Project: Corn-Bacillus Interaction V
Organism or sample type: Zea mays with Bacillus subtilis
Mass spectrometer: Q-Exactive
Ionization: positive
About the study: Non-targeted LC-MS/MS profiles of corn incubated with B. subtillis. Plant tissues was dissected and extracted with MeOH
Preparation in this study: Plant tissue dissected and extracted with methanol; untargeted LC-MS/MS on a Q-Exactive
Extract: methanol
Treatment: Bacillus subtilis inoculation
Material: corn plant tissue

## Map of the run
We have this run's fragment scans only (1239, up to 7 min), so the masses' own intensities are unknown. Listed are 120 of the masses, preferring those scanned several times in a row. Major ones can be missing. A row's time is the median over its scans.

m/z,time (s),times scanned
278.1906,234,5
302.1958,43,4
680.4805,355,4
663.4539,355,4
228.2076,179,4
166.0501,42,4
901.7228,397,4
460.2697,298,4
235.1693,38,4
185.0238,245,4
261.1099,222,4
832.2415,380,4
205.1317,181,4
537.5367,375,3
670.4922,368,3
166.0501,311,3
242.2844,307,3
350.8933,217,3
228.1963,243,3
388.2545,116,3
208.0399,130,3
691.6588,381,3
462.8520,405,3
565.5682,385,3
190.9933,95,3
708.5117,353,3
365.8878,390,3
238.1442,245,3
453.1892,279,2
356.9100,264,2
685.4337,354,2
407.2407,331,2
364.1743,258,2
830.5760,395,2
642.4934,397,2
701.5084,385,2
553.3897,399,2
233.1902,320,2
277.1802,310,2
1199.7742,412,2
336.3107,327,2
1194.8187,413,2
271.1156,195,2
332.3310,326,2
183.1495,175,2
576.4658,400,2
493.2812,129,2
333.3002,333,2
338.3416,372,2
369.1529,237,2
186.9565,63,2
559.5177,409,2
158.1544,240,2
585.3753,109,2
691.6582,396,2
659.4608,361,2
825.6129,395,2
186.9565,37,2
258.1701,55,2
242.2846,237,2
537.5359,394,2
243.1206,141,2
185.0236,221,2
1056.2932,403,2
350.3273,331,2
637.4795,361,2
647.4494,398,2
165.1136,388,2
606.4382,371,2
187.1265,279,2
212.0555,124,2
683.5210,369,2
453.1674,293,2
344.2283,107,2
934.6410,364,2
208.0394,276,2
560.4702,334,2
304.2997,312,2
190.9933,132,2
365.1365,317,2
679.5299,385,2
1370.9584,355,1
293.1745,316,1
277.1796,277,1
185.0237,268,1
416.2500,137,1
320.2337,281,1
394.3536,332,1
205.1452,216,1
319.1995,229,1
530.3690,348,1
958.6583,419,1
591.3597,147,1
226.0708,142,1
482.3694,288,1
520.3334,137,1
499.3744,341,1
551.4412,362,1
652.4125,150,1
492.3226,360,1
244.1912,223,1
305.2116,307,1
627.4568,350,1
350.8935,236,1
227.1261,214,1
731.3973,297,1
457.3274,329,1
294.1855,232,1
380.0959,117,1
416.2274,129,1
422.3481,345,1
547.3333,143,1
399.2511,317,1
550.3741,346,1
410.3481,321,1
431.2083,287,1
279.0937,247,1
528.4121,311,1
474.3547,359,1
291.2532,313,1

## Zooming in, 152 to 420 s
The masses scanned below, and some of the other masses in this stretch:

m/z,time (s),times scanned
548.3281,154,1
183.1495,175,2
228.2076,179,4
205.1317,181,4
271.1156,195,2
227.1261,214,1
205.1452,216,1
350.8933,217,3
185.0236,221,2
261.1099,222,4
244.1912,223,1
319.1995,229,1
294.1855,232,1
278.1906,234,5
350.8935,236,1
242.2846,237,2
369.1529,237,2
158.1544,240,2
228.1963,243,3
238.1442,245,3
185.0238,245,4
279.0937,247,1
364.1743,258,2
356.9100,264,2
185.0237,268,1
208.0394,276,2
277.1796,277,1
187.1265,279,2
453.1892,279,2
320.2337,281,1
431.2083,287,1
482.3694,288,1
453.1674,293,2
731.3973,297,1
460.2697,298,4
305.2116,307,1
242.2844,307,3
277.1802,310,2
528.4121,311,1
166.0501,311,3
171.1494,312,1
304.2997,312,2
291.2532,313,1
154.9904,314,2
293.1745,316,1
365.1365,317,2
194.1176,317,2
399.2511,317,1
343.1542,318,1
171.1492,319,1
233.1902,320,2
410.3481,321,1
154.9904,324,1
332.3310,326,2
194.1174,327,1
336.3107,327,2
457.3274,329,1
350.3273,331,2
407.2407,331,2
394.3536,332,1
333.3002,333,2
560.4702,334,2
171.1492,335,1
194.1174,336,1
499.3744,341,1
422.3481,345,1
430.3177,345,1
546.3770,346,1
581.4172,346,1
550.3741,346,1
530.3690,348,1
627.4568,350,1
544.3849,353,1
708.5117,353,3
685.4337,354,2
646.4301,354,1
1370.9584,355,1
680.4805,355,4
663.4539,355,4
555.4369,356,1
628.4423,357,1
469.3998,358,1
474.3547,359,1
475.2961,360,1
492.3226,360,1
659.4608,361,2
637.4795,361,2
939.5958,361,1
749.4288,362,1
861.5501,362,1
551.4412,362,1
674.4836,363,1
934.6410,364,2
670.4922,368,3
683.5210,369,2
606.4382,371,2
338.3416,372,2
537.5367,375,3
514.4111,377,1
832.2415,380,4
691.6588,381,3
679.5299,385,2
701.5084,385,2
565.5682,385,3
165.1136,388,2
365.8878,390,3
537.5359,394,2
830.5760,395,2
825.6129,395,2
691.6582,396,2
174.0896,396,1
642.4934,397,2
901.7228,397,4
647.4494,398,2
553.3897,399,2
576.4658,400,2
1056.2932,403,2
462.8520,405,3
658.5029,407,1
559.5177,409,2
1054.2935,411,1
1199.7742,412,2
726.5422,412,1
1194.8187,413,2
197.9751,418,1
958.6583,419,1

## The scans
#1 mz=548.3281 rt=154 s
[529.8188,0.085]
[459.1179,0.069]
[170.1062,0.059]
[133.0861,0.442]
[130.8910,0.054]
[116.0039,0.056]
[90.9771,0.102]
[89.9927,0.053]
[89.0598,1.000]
Not annotated.

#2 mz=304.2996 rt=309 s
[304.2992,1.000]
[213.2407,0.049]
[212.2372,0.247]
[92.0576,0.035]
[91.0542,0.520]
Tentatively Benzododecinium, CCCCCCCCCCCC[N+](C)(C)Cc1ccccc1 or a related isomer (C21H38N, [M]+). (p = 0.67).
Peak formulas, by exact mass: 91.0542 C7H7+; 212.2372 C14H30N+; 304.2992 precursor

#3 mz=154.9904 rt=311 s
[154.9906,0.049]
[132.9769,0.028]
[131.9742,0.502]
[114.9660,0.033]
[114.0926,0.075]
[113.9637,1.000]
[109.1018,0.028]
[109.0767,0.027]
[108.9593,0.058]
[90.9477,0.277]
Likely inorganic or metal-containing ion. (p = 0.80)

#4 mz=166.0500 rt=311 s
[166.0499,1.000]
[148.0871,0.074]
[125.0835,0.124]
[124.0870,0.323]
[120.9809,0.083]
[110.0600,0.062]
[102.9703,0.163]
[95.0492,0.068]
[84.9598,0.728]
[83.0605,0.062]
Ion formula C8H8NO3+; adduct and structure open. This scan alone may not settle the call. Some main peaks are unassigned, so the spectrum may be mixed.

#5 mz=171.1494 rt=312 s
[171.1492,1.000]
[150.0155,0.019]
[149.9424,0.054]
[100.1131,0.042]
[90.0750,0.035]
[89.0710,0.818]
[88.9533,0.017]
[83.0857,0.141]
Ion C9H19N2O+, likely [M+H]+ of C9H18N2O; structure open. This scan alone may not settle the call. (p = 0.87).
Possible structures for C9H18N2O [M+H]+ (probability): 1-Cyclohexyl-3-ethylurea, CCNC(=O)NC1CCCCC1: 0.11; none of these: 0.89
Peak formulas, by exact mass: 83.0857 C6H11+; 89.0710 C3H9N2O+; 100.1131 C6H14N+; 171.1492 precursor

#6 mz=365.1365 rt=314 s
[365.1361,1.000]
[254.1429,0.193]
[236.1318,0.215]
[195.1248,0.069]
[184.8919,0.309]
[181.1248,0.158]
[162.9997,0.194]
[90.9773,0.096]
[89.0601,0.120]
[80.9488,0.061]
Tentative composition C20H22NaO5+. Another ion of the same compound would help confirm this.

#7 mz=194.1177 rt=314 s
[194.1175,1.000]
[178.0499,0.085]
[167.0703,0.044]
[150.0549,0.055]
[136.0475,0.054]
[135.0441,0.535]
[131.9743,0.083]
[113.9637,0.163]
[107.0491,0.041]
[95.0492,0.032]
Ion C11H16NO2+, likely [M+H]+ of C11H15NO2; structure open. (p = 0.73).
Peak formulas, by exact mass: 95.0492 C6H7O+; 107.0491 C7H7O+; 135.0441 C8H7O2+; 150.0549 C8H8NO2+; 194.1175 precursor

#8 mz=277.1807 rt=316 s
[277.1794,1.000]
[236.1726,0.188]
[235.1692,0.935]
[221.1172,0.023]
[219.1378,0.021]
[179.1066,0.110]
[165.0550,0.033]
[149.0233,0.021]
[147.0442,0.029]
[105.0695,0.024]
Ion C17H25O3+, likely [M+H]+ of C17H24O3; structure open. (p = 0.72).
Possible structures for C17H24O3 [M+H]+ (probability): (3,6-ditert-butyl-2-formylphenyl) acetate, CC(=O)Oc1c(C(C)(C)C)ccc(C(C)(C)C)c1C=O: 0.09; (2,6-ditert-butyl-4-formylphenyl) acetate, CC(=O)Oc1c(C(C)(C)C)cc(C=O)cc1C(C)(C)C: 0.04; CC(=O)OC=C1C=C(C(C)(C)C)C(=O)C(C(C)(C)C)=C1: 0.03; none of these: 0.84
Peak formulas, by exact mass: 179.1066 C11H15O2+; 235.1692 C15H23O2+; 277.1794 precursor

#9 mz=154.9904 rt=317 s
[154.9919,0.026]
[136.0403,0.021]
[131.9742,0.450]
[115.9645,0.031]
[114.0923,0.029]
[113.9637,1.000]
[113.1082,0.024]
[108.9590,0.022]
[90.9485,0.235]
Likely inorganic or metal-containing ion. (p = 0.80)

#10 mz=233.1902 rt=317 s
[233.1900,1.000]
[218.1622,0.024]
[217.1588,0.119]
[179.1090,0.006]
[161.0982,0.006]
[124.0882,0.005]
Ion C16H25O+, likely [M+H]+ of C16H24O; structure open. (p = 0.81).
Possible structures for C16H24O [M+H]+ (probability): 1-(3,5-ditert-butylphenyl)ethanone, CC(=O)c1cc(C(C)(C)C)cc(C(C)(C)C)c1: 0.11; p-Octylacetophenone, CCCCCCCCc1ccc(C(C)=O)cc1: 0.04; none of these: 0.85
Peak formulas, by exact mass: 217.1588 C15H21O+; 233.1900 precursor

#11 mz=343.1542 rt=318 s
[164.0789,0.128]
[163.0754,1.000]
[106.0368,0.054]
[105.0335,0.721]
[M+H]+ of C20H22O5; best candidate, uncertain: Di(propylene glycol) dibenzoate, CC(COCC(C)OC(=O)c1ccccc1)OC(=O)c1ccccc1. (p = 0.61). Likely class: Benzene and substituted derivatives.
Possible structures for C20H22O5 [M+H]+ (probability): Di(propylene glycol) dibenzoate, CC(COCC(C)OC(=O)c1ccccc1)OC(=O)c1ccccc1: 0.61; 2-(2-benzoyloxypropoxy)propyl benzoate, CC(COC(=O)c1ccccc1)OCC(C)OC(=O)c1ccccc1: 0.11; 3-(3-benzoyloxypropoxy)propyl benzoate, O=C(OCCCOCCCOC(=O)c1ccccc1)c1ccccc1: 0.10; 2-(1-benzoyloxypropan-2-yloxy)propyl benzoate, CC(COC(=O)c1ccccc1)OC(C)COC(=O)c1ccccc1: 0.09; none of these: 0.09
Peak formulas, by exact mass: 105.0335 C7H5O+; 163.0754 C10H11O2+

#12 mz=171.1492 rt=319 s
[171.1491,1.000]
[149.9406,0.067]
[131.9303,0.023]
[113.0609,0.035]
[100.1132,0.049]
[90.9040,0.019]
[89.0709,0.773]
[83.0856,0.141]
Ion C9H19N2O+, likely [M+H]+ of C9H18N2O; structure open. This scan alone may not settle the call. (p = 0.87).
Possible structures for C9H18N2O [M+H]+ (probability): 1-Cyclohexyl-3-ethylurea, CCNC(=O)NC1CCCCC1: 0.11; none of these: 0.89
Peak formulas, by exact mass: 83.0856 C6H11+; 89.0709 C3H9N2O+; 171.1491 precursor

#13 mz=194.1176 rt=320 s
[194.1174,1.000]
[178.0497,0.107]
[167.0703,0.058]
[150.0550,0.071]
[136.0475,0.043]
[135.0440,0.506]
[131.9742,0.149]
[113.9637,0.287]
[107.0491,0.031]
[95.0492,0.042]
Ion C11H16NO2+, likely [M+H]+ of C11H15NO2; structure open.

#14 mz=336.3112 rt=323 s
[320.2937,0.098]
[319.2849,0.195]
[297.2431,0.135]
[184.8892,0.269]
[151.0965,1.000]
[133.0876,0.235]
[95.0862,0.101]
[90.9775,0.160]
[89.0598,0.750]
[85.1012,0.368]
[M+NH4]+ of C18H38O4; probably Triethylene Glycol Monododecyl Ether, CCCCCCCCCCCCOCCOCCOCCO or a near isomer. This scan alone may not settle the call. (p = 0.73).
Peak formulas, by exact mass: 85.1012 C6H13+; 95.0862 C7H11+; 151.0965 C6H15O4+; 319.2849 C18H39O4+

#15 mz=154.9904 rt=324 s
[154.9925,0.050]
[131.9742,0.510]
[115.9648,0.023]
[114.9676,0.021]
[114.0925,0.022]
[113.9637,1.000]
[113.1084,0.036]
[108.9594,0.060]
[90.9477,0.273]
Likely inorganic or metal-containing ion. (p = 0.80)

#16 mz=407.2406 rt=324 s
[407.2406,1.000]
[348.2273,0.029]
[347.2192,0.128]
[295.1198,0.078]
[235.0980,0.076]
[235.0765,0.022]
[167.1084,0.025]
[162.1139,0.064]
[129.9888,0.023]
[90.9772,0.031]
Ion formula C21H36NaO6+; adduct and structure open. This scan alone may not settle the call.

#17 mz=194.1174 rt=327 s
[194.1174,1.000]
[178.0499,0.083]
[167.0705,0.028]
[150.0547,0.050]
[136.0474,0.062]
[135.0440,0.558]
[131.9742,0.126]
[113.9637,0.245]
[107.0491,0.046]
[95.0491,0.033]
Tentative composition C11H16NO2+. (p = 0.79).
Peak formulas, by exact mass: 95.0491 C6H7O+; 107.0491 C7H7O+; 135.0440 C8H7O2+; 150.0547 C8H8NO2+; 194.1174 precursor

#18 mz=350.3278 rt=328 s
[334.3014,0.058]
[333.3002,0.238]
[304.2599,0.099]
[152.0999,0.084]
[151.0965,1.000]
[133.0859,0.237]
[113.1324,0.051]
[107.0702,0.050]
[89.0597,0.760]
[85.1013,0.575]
Tentatively 2-[2-(2-tridecoxyethoxy)ethoxy]ethanol, CCCCCCCCCCCCCOCCOCCOCCO or a related isomer (C19H40O4, [M+NH4]+). (p = 0.57). Likely class: Organooxygen compounds.
Peak formulas, by exact mass: 85.1013 C6H13+; 107.0702 C4H11O3+; 113.1324 C8H17+; 151.0965 C6H15O4+; 333.3002 C19H41O4+

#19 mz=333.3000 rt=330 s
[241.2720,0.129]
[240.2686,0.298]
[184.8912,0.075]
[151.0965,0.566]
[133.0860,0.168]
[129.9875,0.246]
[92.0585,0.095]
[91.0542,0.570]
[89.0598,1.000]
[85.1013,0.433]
Appears at about the same time as scan 18, and together they fit one molecule, C19H40O4, as [M+NH4]+ there and [M+H]+ here. Tentatively 2-[2-(2-tridecoxyethoxy)ethoxy]ethanol, CCCCCCCCCCCCCOCCOCCOCCO or a related isomer (C19H40O4, [M+H]+). (p = 0.60). Likely class: Organooxygen compounds.
Peak formulas, by exact mass: 85.1013 C6H13+; 91.0542 C7H7+; 151.0965 C6H15O4+

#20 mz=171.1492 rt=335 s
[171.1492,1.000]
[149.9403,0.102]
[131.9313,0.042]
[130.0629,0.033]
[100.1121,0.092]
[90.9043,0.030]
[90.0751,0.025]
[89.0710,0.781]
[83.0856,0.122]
Ion C9H19N2O+, likely [M+H]+ of C9H18N2O; structure open. (p = 0.89).
Possible structures for C9H18N2O [M+H]+ (probability): 1-Cyclohexyl-3-ethylurea, CCNC(=O)NC1CCCCC1: 0.12; none of these: 0.88
Peak formulas, by exact mass: 83.0856 C6H11+; 89.0710 C3H9N2O+; 100.1121 C6H14N+; 171.1492 precursor

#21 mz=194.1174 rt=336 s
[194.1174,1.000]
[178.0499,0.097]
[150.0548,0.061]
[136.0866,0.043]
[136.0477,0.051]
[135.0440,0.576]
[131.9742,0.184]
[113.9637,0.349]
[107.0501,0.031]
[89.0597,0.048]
Ion C11H16NO2+, likely [M+H]+ of C11H15NO2; structure open. (p = 0.72).
Peak formulas, by exact mass: 107.0501 C7H7O+; 135.0440 C8H7O2+; 150.0548 C8H8NO2+; 194.1174 precursor

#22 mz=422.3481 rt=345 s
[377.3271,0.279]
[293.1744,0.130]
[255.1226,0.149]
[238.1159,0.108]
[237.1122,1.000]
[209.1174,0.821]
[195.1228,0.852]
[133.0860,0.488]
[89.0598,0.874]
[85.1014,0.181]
Ion C22H48NO6+, likely [M+NH4]+ of C22H44O6; structure open. (p = 0.81).
Possible structures for C22H44O6 [M+NH4]+ (probability): 2-[2-[2-(2-hydroxyethoxy)ethoxy]ethoxy]ethyl tetradecanoate, CCCCCCCCCCCCCC(=O)OCCOCCOCCOCCO: 0.38; none of these: 0.62
Peak formulas, by exact mass: 85.1014 C6H13+; 195.1228 C8H19O5+; 209.1174 C12H17O3+; 377.3271 C21H45O5+

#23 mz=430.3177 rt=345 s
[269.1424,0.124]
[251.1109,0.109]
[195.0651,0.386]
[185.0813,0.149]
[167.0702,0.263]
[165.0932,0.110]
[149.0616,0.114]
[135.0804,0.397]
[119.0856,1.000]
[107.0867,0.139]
Ion C23H44NO6+, likely [M+NH4]+ of C23H40O6; structure open. This scan alone may not settle the call. (p = 0.82).
Possible structures for C23H40O6 [M+NH4]+ (probability): COC(=O)CCCCCCCC=CCCCCCCCCOC(=O)CCC(=O)O (in silico): 0.09; CCCCCC(OC(=O)CCCC(=O)O)C(O)CC=CCCCCCCCC=O: 0.04; none of these: 0.87
Peak formulas, by exact mass: 119.0856 C9H11+; 135.0804 C9H11O+; 167.0702 C9H11O3+; 185.0813 C9H13O4+; 195.0651 C10H11O4+

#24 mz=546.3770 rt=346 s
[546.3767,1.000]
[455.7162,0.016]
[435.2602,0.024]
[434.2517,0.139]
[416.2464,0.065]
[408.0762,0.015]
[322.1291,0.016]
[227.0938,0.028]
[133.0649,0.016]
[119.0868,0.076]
Tentative composition C32H52NO6+. This scan alone may not settle the call.

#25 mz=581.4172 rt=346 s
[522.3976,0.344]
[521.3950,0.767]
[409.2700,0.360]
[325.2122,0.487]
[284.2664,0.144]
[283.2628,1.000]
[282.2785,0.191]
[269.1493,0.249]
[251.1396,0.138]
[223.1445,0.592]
Formula candidates: C32H57N2O7+ 0.49. Mass differences fit C2H4O2 to 521.3950.

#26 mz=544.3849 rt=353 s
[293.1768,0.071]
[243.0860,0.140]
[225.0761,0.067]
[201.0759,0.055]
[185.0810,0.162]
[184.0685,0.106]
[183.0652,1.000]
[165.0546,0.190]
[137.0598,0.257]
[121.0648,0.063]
No annotation.

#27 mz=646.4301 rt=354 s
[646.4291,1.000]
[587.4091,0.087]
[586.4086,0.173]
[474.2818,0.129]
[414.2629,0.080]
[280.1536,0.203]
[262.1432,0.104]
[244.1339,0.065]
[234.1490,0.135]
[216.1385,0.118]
Ion C35H61NNaO8+, likely [M+Na]+ of C35H61NO8; structure open. (p = 0.72).
Peak formulas, by exact mass: 216.1385 C14H18NO+; 234.1490 C14H20NO2+; 244.1339 C15H18NO2+; 262.1432 C15H20NO3+; 280.1536 C15H22NO4+; 414.2629 C23H37NNaO4+; 474.2818 C25H41NNaO6+; 586.4086 C33H57NNaO6+; 646.4291 precursor

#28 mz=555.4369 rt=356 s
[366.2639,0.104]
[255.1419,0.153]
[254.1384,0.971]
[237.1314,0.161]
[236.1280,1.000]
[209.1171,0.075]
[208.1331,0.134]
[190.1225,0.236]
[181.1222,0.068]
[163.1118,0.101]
Tentative composition C31H59N2O6+. (p = 0.57).
Peak formulas, by exact mass: 163.1118 C11H15O+; 181.1222 C11H17O2+; 190.1225 C12H16NO+; 208.1331 C12H18NO2+; 209.1171 C12H17O3+; 236.1280 C13H18NO3+; 254.1384 C13H20NO4+; 366.2639 C21H36NO4+

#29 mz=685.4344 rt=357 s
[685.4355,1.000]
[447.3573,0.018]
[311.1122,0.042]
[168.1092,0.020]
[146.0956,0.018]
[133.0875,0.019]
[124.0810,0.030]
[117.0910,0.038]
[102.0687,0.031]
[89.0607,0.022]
Ion formula C42H63NaO4P+; adduct and structure open. Another ion of the same compound would help confirm this.

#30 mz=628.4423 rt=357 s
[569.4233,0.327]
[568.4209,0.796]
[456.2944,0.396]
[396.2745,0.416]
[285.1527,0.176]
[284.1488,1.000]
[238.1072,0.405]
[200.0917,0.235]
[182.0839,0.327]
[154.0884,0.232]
Tentative composition C34H62NO9+. This scan alone may not settle the call. (p = 0.83).
Peak formulas, by exact mass: 200.0917 C9H14NO4+; 238.1072 C12H16NO4+; 284.1488 C14H22NO5+; 396.2745 C22H38NO5+; 456.2944 C24H42NO7+; 568.4209 C32H58NO7+

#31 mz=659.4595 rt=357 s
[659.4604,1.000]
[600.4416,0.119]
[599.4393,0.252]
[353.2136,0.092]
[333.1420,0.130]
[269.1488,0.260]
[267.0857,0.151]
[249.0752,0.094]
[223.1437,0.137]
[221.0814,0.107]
Mass differences fit C2H4O2 to 599.4393.

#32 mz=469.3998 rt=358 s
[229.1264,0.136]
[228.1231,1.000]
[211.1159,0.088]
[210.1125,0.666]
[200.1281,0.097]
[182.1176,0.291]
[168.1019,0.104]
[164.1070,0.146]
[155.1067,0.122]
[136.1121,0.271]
Formula candidates: C27H53N2O4+ 0.45.

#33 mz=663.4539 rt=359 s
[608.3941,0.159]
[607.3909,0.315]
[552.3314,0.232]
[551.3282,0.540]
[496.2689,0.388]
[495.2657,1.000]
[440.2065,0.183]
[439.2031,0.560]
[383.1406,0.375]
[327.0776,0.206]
Neutral formula C42H63O4P ([M+H]+); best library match Tris(2,4-di-tert-butylphenyl)phosphate, SMILES CC(C)(C)c1ccc(OP(=O)(Oc2ccc(C(C)(C)C)cc2C(C)(C)C)Oc2ccc(C(C)(C)C)cc2C(C)(C)C)c(C(C)(C)C)c1.
Peak formulas, by exact mass: 327.0776 C18H16O4P+; 383.1406 C22H24O4P+; 439.2031 C26H32O4P+; 495.2657 C30H40O4P+; 551.3282 C34H48O4P+; 607.3909 C38H56O4P+

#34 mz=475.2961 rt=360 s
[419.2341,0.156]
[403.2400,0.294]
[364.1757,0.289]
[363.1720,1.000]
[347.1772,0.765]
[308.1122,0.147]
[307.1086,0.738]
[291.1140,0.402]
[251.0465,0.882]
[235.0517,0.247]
Ion C28H44O4P+, likely [M+H]+ of C28H43O4P; structure open. (p = 0.86). Likely class: Organic phosphoric acids and derivatives.
Peak formulas, by exact mass: 235.0517 C12H12O3P+; 251.0465 C12H12O4P+; 291.1140 C16H20O3P+; 307.1086 C16H20O4P+; 347.1772 C20H28O3P+; 363.1720 C20H28O4P+; 403.2400 C24H36O3P+; 419.2341 C24H36O4P+

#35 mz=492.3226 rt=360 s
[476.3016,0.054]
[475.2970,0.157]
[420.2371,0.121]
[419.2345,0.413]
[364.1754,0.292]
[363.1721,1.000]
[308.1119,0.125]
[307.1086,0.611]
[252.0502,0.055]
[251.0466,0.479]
Elutes with scan 34, and together they fit one molecule, C28H43O4P, as [M+H]+ there and [M+NH4]+ here. [M+NH4]+ of C28H43O4P; best candidate, uncertain: bis(2,4-ditert-butylphenyl) hydrogen phosphate, CC(C)(C)c1ccc(OP(=O)(O)Oc2ccc(C(C)(C)C)cc2C(C)(C)C)c(C(C)(C)C)c1. (p = 0.64). Likely class: Organic phosphoric acids and derivatives.
Possible structures for C28H43O4P [M+NH4]+ (probability): bis(2,4-ditert-butylphenyl) hydrogen phosphate, CC(C)(C)c1ccc(OP(=O)(O)Oc2ccc(C(C)(C)C)cc2C(C)(C)C)c(C(C)(C)C)c1: 0.64; bis(2,6-ditert-butylphenyl) hydrogen phosphate, CC(C)(C)c1cccc(C(C)(C)C)c1OP(=O)(O)Oc1c(C(C)(C)C)cccc1C(C)(C)C: 0.04; bis(3,5-ditert-butylphenyl) hydrogen phosphate, CC(C)(C)c1cc(OP(=O)(O)Oc2cc(C(C)(C)C)cc(C(C)(C)C)c2)cc(C(C)(C)C)c1: 0.03; none of these: 0.29
Peak formulas, by exact mass: 251.0466 C12H12O4P+; 307.1086 C16H20O4P+; 363.1721 C20H28O4P+; 419.2345 C24H36O4P+; 475.2970 C28H44O4P+

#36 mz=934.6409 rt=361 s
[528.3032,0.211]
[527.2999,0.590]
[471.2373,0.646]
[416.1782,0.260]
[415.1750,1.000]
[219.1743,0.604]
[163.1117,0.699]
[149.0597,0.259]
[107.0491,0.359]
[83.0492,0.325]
[M+NH4]+ of C56H84O10, probably CC(C)(C)c1cc(CCC(=O)OCC(CO)(COC(=O)CCc2cc(C(C)(C)C)c(O)c(C(C)(C)C)c2)COC(=O)CCc2cc(C(C)(C)C)c(O)c(C(C)(C)C)c2)cc(C(C)(C)C)c1O. (p = 0.75).
Possible structures for C56H84O10 [M+NH4]+ (probability): CC(C)(C)c1cc(CCC(=O)OCC(CO)(COC(=O)CCc2cc(C(C)(C)C)c(O)c(C(C)(C)C)c2)COC(=O)CCc2cc(C(C)(C)C)c(O)c(C(C)(C)C)c2)cc(C(C)(C)C)c1O: 0.75; none of these: 0.25
Peak formulas, by exact mass: 83.0492 C5H7O+; 107.0491 C7H7O+ hydroxybenzyl; 149.0597 C9H9O2+; 163.1117 C11H15O+; 219.1743 C15H23O+ (piece *Cc1cc(C(C)(C)C)c(O)c(C(C)(C)C)c1); 415.1750 C23H27O7+; 471.2373 C27H35O7+; 527.2999 C31H43O7+

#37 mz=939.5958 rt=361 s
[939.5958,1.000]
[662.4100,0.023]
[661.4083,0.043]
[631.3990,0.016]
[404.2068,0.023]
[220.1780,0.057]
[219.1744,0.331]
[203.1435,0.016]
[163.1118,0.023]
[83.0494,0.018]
Comes out with scan 36, and together they fit one molecule, C56H84O10, as [M+NH4]+ there and [M+Na]+ here. [M+Na]+ of C56H84O10; best candidate, uncertain: CC(C)(C)c1cc(CCC(=O)OCC(CO)(COC(=O)CCc2cc(C(C)(C)C)c(O)c(C(C)(C)C)c2)COC(=O)CCc2cc(C(C)(C)C)c(O)c(C(C)(C)C)c2)cc(C(C)(C)C)c1O. (p = 0.50).
Possible structures for C56H84O10 [M+Na]+ (probability): CC(C)(C)c1cc(CCC(=O)OCC(CO)(COC(=O)CCc2cc(C(C)(C)C)c(O)c(C(C)(C)C)c2)COC(=O)CCc2cc(C(C)(C)C)c(O)c(C(C)(C)C)c2)cc(C(C)(C)C)c1O: 0.50; none of these: 0.50
Peak formulas, by exact mass: 83.0494 C5H7O+; 163.1118 C11H15O+; 203.1435 C14H19O+; 219.1744 C15H23O+; 939.5958 precursor

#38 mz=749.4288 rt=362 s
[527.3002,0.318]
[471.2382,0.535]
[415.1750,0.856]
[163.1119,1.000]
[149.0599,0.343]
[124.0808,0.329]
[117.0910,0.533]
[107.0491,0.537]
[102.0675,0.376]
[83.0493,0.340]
Not annotated.

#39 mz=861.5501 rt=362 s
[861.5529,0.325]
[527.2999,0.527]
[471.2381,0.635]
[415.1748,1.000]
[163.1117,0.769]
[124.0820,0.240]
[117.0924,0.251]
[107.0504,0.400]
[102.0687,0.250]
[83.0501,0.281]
Tentative composition C45H82O13P+. The call may need more than this one scan. (p = 0.68).
Peak formulas, by exact mass: 83.0501 C5H7O+; 163.1117 C11H15O+; 415.1748 C23H27O7+; 471.2381 C27H35O7+; 527.2999 C24H48O10P+; 861.5529 precursor

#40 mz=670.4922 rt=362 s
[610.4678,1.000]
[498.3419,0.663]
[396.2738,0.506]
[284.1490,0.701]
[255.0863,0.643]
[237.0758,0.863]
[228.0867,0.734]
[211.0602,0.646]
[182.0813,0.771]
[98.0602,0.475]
Not annotated.

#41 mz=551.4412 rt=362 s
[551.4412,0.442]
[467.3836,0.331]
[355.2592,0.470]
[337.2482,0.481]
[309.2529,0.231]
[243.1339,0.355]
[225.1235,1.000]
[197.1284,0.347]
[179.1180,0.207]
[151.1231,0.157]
Tentative composition C32H59N2O5+. (p = 0.76). Likely class: Carboxylic acids and derivatives.
Peak formulas, by exact mass: 151.1231 C9H15N2+; 179.1180 C10H15N2O+; 197.1284 C10H17N2O2+; 225.1235 C11H17N2O3+; 243.1339 C11H19N2O4+; 309.2529 C18H33N2O2+; 337.2482 C19H33N2O3+; 355.2592 C19H35N2O4+; 467.3836 C27H51N2O4+; 551.4412 precursor

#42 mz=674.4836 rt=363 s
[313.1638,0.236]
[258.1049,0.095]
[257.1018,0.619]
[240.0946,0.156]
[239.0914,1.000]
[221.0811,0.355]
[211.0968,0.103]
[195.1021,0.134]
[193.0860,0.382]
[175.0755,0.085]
Not annotated.

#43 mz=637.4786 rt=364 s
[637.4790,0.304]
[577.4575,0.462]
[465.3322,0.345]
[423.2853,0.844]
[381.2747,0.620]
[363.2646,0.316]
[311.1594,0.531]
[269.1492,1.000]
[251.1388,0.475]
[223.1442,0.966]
Formula candidates: C36H65N2O7+ 0.47. Mass differences fit C2H4O2 to 577.4575.

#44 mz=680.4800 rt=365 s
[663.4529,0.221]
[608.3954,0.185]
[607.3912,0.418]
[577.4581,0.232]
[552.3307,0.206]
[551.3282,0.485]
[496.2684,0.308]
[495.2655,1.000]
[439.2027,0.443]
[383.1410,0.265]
Comes out with scan 33, and the two masses fit one molecule, C42H63O4P, as [M+H]+ there and [M+NH4]+ here. [M+NH4]+ of C42H63O4P, probably Tris(2,4-di-tert-butylphenyl)phosphate, CC(C)(C)c1ccc(OP(=O)(Oc2ccc(C(C)(C)C)cc2C(C)(C)C)Oc2ccc(C(C)(C)C)cc2C(C)(C)C)c(C(C)(C)C)c1. (p = 0.81). Likely class: Organic phosphoric acids and derivatives.
Possible structures for C42H63O4P [M+NH4]+ (probability): Tris(2,4-di-tert-butylphenyl)phosphate, CC(C)(C)c1ccc(OP(=O)(Oc2ccc(C(C)(C)C)cc2C(C)(C)C)Oc2ccc(C(C)(C)C)cc2C(C)(C)C)c(C(C)(C)C)c1: 0.81; none of these: 0.19
Peak formulas, by exact mass: 383.1410 C22H24O4P+; 439.2027 C26H32O4P+; 495.2655 C30H40O4P+; 551.3282 C34H48O4P+; 607.3912 C38H56O4P+; 663.4529 C42H64O4P+

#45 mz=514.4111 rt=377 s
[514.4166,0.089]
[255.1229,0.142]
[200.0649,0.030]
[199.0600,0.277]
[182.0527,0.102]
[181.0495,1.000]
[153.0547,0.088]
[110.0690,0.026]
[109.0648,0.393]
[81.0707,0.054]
No annotation.

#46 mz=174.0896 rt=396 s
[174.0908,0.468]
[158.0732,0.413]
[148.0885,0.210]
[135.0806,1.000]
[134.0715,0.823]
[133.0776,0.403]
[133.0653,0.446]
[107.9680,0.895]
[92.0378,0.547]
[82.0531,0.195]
Tentative composition C11H12NO+.

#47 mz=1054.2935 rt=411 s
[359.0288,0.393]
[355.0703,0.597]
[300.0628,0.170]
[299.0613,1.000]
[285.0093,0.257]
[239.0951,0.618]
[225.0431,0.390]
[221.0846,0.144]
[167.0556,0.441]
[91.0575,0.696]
Likely siloxane background ion. (p = 0.95)

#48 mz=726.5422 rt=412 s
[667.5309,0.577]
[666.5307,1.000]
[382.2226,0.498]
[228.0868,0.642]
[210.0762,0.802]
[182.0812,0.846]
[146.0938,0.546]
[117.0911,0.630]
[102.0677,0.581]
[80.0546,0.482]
No annotation.

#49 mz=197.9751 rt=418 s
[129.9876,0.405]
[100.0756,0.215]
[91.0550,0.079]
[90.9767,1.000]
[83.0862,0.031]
Likely inorganic or metal-containing ion. (p = 0.80)

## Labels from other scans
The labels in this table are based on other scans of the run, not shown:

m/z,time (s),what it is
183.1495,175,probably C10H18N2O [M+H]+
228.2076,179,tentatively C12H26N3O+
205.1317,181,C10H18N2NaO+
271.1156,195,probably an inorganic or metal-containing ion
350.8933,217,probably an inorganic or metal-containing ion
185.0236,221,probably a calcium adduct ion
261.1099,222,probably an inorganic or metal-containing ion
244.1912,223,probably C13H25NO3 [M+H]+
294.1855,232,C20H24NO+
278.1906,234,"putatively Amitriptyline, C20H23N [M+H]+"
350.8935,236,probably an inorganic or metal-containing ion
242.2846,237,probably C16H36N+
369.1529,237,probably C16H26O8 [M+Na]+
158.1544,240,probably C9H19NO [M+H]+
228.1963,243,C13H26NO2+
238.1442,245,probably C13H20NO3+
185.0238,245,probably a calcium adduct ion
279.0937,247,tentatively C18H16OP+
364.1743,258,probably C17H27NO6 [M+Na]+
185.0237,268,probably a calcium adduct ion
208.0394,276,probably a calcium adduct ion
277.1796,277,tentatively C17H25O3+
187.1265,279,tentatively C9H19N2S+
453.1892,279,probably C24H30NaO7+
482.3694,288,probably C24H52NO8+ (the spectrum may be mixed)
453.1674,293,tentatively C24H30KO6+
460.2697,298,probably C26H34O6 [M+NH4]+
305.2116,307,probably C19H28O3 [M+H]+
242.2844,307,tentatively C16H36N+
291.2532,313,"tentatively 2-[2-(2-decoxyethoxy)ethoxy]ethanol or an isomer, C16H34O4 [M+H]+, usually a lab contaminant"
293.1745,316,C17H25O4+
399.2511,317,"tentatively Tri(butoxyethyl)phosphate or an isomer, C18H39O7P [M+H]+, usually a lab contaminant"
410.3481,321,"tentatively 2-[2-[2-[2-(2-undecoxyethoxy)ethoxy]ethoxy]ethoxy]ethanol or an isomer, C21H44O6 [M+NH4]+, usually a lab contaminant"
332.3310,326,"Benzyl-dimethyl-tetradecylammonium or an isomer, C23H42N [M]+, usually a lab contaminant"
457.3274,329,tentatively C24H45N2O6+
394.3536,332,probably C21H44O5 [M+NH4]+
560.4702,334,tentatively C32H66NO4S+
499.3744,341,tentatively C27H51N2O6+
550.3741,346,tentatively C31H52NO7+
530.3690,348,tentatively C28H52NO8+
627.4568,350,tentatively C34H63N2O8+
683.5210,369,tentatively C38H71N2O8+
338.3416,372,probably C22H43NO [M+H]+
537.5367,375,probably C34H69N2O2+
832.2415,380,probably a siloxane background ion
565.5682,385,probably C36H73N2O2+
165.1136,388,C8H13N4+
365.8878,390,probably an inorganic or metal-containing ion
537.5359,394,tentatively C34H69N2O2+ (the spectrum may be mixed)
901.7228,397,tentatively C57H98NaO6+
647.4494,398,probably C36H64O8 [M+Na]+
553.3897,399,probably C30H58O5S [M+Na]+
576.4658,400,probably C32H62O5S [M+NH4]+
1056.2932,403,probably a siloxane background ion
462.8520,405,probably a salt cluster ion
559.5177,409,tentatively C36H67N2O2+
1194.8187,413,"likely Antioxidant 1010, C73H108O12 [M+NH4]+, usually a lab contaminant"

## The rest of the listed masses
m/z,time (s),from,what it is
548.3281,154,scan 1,no label
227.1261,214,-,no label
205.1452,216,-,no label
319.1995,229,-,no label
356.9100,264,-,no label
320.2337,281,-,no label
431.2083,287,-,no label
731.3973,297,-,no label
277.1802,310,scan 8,probably C17H24O3 [M+H]+
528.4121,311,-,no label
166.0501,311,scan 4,probably C8H8NO3+ (the spectrum may be mixed)
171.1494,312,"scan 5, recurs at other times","probably C9H18N2O [M+H]+ (perhaps background, or a peak's tail)"
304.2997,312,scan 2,"tentatively Benzododecinium or an isomer, C21H38N [M]+, usually a lab contaminant"
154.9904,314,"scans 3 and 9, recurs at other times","probably an inorganic or metal-containing ion (perhaps background, or a peak's tail)"
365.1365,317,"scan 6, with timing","probably [M+Na]+ of the molecule that gives 343.1542 (tentatively Di(propylene glycol) dibenzoate), usually a lab contaminant"
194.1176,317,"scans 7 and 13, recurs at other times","probably C11H15NO2 [M+H]+ (perhaps background, or a peak's tail)"
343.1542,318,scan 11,"tentatively Di(propylene glycol) dibenzoate, C20H22O5 [M+H]+, usually a lab contaminant"
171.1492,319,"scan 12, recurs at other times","probably C9H18N2O [M+H]+ (perhaps background, or a peak's tail)"
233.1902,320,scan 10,probably C16H24O [M+H]+
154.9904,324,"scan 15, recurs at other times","probably an inorganic or metal-containing ion (perhaps background, or a peak's tail)"
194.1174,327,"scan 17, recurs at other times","tentatively C11H16NO2+ (perhaps background, or a peak's tail)"
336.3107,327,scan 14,"likely Triethylene Glycol Monododecyl Ether or an isomer, C18H38O4 [M+NH4]+, usually a lab contaminant"
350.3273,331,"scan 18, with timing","probably [M+NH4]+ of the molecule that gives 333.3002 (tentatively 2-[2-(2-tridecoxyethoxy)ethoxy]ethanol or an isomer), usually a lab contaminant"
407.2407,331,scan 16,probably C21H36NaO6+
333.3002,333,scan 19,"tentatively 2-[2-(2-tridecoxyethoxy)ethoxy]ethanol or an isomer, C19H40O4 [M+H]+, usually a lab contaminant"
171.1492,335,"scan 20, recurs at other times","probably C9H18N2O [M+H]+ (perhaps background, or a peak's tail)"
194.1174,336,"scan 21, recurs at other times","probably C11H15NO2 [M+H]+ (perhaps background, or a peak's tail)"
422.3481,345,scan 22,probably C22H44O6 [M+NH4]+
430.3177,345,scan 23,probably C23H40O6 [M+NH4]+
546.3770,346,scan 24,tentatively C32H52NO6+
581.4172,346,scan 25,no label
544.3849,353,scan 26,no label
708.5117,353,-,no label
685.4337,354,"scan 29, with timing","probably [M+Na]+ of the molecule that gives 663.4539 (putatively Tris(2,4-di-tert-butylphenyl)phosphate), usually a lab contaminant"
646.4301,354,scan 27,probably C35H61NO8 [M+Na]+
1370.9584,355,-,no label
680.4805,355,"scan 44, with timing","probably [M+NH4]+ of the molecule that gives 663.4539 (putatively Tris(2,4-di-tert-butylphenyl)phosphate), usually a lab contaminant"
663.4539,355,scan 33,"putatively Tris(2,4-di-tert-butylphenyl)phosphate, C42H63O4P [M+H]+, usually a lab contaminant"
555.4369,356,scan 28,tentatively C31H59N2O6+
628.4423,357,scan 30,tentatively C34H62NO9+
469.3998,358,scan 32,no label
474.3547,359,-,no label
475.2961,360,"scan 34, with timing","probably [M+H]+ of the molecule that gives 492.3226 (C28H43O4P), usually a lab contaminant"
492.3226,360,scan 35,"tentatively bis(2,4-ditert-butylphenyl) hydrogen phosphate, C28H43O4P [M+NH4]+, usually a lab contaminant"
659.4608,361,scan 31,no label
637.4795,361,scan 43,no label
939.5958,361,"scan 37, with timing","probably [M+Na]+ of the molecule that gives 934.6410 (C56H84O10), usually a lab contaminant"
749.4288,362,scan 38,no label
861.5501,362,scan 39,tentatively C45H82O13P+
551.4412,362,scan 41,tentatively C32H59N2O5+
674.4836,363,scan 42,no label
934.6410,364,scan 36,"likely CC(C)(C)c1cc(CCC(=O)OCC(CO)(COC(=O)CCc2cc(C(C)(C)C)c(O)c(C(C)(C)C)c2)COC(=O)CCc2cc(C(C)(C)C)c(O)c(C(C)(C)C)c2)cc(C(C)(C)C)c1O, C56H84O10 [M+NH4]+, usually a lab contaminant"
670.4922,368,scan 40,no label
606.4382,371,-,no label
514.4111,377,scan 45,no label
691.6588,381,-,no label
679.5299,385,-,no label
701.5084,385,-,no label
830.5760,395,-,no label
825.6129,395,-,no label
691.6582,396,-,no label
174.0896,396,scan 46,tentatively C11H12NO+
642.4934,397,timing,probably [M+NH4]+ of the molecule that gives 647.4494 (C36H64O8)
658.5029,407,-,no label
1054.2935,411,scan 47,probably a siloxane background ion
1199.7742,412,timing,"probably [M+Na]+ of the molecule that gives 1194.8187 (likely Antioxidant 1010), usually a lab contaminant"
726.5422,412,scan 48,no label
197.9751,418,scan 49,probably an inorganic or metal-containing ion
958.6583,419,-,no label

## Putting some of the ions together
- At 318 s, 2 masses probably come from one molecule, tentatively Di(propylene glycol) dibenzoate (C20H22O5), usually a lab contaminant: 343.1542 [M+H]+ and 365.1365 [M+Na]+.
- At 333 s, 2 masses probably come from one molecule, tentatively 2-[2-(2-tridecoxyethoxy)ethoxy]ethanol or an isomer (C19H40O4), usually a lab contaminant: 333.3002 [M+H]+ and 350.3273 [M+NH4]+.
- At 355 s, 3 masses probably come from one molecule, putatively Tris(2,4-di-tert-butylphenyl)phosphate (C42H63O4P), usually a lab contaminant: 663.4539 [M+H]+, 685.4337 [M+Na]+ and 680.4805 [M+NH4]+.
- At 360 s, 2 masses probably come from one molecule, tentatively bis(2,4-ditert-butylphenyl) hydrogen phosphate (C28H43O4P), usually a lab contaminant: 492.3226 [M+NH4]+ and 475.2961 [M+H]+.
- At 364 s, 2 masses probably come from one molecule, likely CC(C)(C)c1cc(CCC(=O)OCC(CO)(COC(=O)CCc2cc(C(C)(C)C)c(O)c(C(C)(C)C)c2)COC(=O)CCc2cc(C(C)(C)C)c(O)c(C(C)(C)C)c2)cc(C(C)(C)C)c1O (C56H84O10), usually a lab contaminant: 934.6410 [M+NH4]+ and 939.5958 [M+Na]+.
- At 398 s, 2 masses probably come from one molecule, C36H64O8: 647.4494 [M+Na]+ and 642.4934 [M+NH4]+.
- At 413 s, 2 masses probably come from one molecule, likely Antioxidant 1010 (C73H108O12), usually a lab contaminant: 1194.8187 [M+NH4]+ and 1199.7742 [M+Na]+.